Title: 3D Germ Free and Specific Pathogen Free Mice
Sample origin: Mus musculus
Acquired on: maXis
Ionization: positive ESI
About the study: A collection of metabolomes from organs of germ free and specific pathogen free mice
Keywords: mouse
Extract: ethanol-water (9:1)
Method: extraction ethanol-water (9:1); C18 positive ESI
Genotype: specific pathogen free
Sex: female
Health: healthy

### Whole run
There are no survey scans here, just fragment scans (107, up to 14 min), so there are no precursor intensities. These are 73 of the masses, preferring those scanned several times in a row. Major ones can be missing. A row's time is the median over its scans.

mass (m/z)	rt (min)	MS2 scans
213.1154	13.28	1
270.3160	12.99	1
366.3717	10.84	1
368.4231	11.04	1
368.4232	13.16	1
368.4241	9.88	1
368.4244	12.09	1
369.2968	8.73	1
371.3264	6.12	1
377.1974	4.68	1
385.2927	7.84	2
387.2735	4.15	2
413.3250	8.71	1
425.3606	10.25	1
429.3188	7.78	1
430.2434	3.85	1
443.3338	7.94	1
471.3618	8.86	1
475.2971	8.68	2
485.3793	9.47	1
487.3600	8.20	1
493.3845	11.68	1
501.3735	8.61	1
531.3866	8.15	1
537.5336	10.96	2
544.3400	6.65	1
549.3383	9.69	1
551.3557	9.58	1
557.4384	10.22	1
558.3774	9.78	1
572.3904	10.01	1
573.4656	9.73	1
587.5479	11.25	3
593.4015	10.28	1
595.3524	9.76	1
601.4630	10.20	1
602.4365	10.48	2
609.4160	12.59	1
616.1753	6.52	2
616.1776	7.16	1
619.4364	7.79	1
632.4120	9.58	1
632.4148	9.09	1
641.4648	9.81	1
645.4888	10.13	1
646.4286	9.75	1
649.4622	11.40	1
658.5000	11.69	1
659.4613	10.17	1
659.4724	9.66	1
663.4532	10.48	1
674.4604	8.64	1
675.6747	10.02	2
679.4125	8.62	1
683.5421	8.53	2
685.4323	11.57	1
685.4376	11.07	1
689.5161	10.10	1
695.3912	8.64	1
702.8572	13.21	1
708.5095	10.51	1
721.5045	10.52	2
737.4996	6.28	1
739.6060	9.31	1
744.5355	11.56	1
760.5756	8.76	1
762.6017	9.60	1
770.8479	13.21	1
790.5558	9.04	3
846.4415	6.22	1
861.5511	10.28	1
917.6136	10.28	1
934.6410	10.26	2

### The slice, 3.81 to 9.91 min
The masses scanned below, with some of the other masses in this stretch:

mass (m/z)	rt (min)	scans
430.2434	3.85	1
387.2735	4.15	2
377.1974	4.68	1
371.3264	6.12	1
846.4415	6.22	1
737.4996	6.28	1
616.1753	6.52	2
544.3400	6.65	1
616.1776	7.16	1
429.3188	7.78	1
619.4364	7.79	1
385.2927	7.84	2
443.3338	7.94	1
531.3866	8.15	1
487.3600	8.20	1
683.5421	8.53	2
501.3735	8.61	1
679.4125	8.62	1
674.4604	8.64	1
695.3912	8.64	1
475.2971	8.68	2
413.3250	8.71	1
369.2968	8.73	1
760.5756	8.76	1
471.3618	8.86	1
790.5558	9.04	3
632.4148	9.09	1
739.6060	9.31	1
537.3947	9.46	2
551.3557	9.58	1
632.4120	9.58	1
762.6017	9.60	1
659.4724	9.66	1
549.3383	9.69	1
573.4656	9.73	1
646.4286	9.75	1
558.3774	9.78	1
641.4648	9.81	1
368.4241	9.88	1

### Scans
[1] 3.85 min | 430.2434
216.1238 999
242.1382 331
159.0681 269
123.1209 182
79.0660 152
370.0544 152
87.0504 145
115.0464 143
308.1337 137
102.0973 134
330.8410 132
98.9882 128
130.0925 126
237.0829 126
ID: Ion formula probably C21H36NO8+.

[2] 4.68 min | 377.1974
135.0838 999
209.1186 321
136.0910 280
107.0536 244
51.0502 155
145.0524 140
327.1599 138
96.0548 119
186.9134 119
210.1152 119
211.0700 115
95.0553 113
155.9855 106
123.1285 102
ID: Ion formula probably C21H29O6+. Some main peaks are unassigned, so the spectrum may be mixed.

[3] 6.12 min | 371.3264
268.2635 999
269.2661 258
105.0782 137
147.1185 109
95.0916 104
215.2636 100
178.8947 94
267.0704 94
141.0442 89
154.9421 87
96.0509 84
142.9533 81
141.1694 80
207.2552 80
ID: Ion formula probably C21H43N2O3+. Estimated probability 0.76.
Assigned peaks: 268.2635 = C17H34NO+

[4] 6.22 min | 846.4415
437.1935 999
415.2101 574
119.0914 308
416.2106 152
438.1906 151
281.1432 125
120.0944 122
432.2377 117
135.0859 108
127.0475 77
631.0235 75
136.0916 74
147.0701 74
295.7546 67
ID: Ion formula probably C48H64NO12+. Another ion of the same compound would help confirm this. Estimated probability 0.71.
Assigned peaks: 415.2101 = C24H31O6+; 432.2377 = C24H34NO6+; 437.1935 = C26H29O6+; 438.1906 = C25H28NO6+

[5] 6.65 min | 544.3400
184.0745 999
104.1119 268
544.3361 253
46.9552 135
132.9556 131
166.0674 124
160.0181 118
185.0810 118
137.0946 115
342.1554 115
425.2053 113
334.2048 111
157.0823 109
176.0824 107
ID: Likely formula C28H50NO7P ([M+H]+, ion C28H51NO7P+). Estimated probability 0.78.
Assigned peaks: 132.9556 = C2NO4P+•; 184.0745 = C5H15NO4P+; 185.0810 = C9H13O4+; 544.3361 = C28H51NO7P+ precursor

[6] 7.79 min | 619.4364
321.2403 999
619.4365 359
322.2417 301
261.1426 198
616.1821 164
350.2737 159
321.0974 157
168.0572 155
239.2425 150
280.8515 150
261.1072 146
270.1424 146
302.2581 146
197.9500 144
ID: Ion formula probably C31H64NaO10+. Another ion of the same compound would help confirm this.

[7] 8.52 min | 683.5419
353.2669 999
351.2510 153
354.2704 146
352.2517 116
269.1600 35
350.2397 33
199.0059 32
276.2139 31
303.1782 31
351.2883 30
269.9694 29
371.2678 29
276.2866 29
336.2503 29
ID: Ion formula C38H76NaO8+; adduct and structure open. This scan alone may not settle the call. Estimated probability 0.94.

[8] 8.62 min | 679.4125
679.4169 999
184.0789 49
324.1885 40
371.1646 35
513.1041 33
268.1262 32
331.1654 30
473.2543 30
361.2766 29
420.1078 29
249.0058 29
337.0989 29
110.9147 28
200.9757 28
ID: Ion formula probably C39H60NaO8+. Another ion of the same compound would help confirm this.

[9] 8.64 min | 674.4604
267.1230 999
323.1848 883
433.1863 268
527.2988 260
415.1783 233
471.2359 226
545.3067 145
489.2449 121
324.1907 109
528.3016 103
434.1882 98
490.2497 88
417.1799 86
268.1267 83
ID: [M+NH4]+ of C39H60O8, probably CC(C)(C)c1cc(CCC(=O)OCC(CO)(CO)COC(=O)CCc2cc(C(C)(C)C)c(O)c(C(C)(C)C)c2)cc(C(C)(C)C)c1O. This scan alone may not settle the call. Estimated probability 0.71.
Assigned peaks: 267.1230 = C14H19O5+; 323.1848 = C18H27O5+; 433.1863 = C23H29O8+
Structure candidates for C39H60O8 [M+NH4]+, most likely first: CC(C)(C)c1cc(CCC(=O)OCC(CO)(CO)COC(=O)CCc2cc(C(C)(C)C)c(O)c(C(C)(C)C)c2)cc(C(C)(C)C)c1O: 71%; not listed: 29%

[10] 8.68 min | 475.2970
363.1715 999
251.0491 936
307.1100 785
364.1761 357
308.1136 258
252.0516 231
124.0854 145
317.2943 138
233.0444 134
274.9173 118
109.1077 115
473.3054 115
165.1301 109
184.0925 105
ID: Ion formula C28H44O4P+; adduct and structure open.

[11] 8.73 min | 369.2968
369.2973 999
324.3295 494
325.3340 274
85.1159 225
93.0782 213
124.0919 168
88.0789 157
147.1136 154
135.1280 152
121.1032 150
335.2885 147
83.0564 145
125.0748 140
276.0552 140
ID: No confident match or formula.

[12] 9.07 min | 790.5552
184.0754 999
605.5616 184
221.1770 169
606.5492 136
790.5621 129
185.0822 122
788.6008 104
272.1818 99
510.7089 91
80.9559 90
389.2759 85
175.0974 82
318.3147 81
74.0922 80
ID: A weak lead: PC 34:2;O2, C42H80NO10P, [M+H]+. Estimated probability 0.57.
Assigned peaks: 175.0974 = C8H15O4+; 184.0754 = C12H10NO+; 221.1770 = C14H23NO+•; 318.3147 = C22H40N+; 605.5616 = C36H78O4P+; 790.5621 = C42H81NO10P+ precursor

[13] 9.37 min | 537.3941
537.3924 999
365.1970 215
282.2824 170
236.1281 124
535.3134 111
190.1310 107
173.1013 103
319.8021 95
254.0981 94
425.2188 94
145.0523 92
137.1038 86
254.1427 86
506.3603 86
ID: Ion formula probably C35H53O4+. This scan alone may not settle the call.

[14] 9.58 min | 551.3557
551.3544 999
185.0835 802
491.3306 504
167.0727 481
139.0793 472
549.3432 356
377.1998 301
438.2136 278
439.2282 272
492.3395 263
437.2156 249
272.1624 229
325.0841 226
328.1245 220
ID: Ion formula C29H52NaO8+; adduct and structure open. This scan alone may not settle the call.

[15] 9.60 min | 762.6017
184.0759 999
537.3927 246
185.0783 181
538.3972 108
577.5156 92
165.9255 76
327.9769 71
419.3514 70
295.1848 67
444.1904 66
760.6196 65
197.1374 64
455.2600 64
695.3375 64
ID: Likely the lipid PC 34:0 (C42H84NO8P, [M+H]+). Estimated probability 0.74.
Assigned peaks: 184.0759 = C12H10NO+; 419.3514 = C27H47O3+; 537.3927 = C28H58O7P+; 577.5156 = C37H69O4+

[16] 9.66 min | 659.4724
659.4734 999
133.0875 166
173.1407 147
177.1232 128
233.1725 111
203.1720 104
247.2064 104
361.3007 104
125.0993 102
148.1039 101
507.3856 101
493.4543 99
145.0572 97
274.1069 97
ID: Ion formula probably C34H68NaO10+. Another ion of the same compound would help confirm this.

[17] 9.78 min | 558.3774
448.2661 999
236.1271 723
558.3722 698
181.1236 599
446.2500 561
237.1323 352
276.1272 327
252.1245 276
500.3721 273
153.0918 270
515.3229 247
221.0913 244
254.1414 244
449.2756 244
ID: Unknown.

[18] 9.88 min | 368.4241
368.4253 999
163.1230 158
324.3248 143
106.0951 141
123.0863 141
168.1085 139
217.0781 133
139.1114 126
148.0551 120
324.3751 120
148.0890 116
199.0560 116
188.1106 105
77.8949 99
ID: Ion formula probably C25H54N+. Some main peaks are unassigned, so the spectrum may be mixed.

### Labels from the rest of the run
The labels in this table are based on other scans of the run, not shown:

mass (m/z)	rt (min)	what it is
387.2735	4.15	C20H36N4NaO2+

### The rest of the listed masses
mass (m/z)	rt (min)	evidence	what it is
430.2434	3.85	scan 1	tentatively C21H36NO8+
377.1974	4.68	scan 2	tentatively C21H29O6+ (the spectrum may be mixed)
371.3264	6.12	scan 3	tentatively C21H43N2O3+
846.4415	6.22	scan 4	tentatively C48H64NO12+
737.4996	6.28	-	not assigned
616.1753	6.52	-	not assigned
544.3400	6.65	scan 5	probably C28H50NO7P [M+H]+
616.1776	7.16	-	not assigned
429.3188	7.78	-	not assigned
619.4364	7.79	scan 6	tentatively C31H64NaO10+
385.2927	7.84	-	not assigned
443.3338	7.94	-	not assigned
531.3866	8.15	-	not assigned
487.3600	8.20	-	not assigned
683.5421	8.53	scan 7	probably C38H76NaO8+
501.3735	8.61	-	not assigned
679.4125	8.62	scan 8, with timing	probably [M+Na]+ of the molecule that gives 674.4604 (C39H60O8), usually a lab contaminant
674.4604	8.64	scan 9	likely CC(C)(C)c1cc(CCC(=O)OCC(CO)(CO)COC(=O)CCc2cc(C(C)(C)C)c(O)c(C(C)(C)C)c2)cc(C(C)(C)C)c1O, C39H60O8 [M+NH4]+, usually a lab contaminant
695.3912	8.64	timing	probably [M+K]+ of the molecule that gives 674.4604 (C39H60O8), usually a lab contaminant
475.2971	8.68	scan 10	probably C28H44O4P+
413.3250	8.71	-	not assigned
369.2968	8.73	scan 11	not assigned
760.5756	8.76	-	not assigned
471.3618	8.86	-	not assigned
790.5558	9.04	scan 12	tentatively PC 34:2;O2, C42H80NO10P [M+H]+
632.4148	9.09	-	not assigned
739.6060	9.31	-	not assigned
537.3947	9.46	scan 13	tentatively C35H53O4+
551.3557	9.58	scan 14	probably C29H52NaO8+
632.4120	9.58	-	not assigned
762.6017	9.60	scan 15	likely PC 34:0, C42H84NO8P [M+H]+
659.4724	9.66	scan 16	tentatively C34H68NaO10+
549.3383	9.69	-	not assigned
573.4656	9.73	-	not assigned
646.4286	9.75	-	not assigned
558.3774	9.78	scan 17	not assigned
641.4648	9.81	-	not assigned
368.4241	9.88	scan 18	tentatively C25H54N+ (the spectrum may be mixed)

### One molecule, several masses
- At 8.64 min, 3 masses probably come from one molecule, likely CC(C)(C)c1cc(CCC(=O)OCC(CO)(CO)COC(=O)CCc2cc(C(C)(C)C)c(O)c(C(C)(C)C)c2)cc(C(C)(C)C)c1O (C39H60O8), usually a lab contaminant: 674.4604 [M+NH4]+, 679.4125 [M+Na]+ and 695.3912 [M+K]+.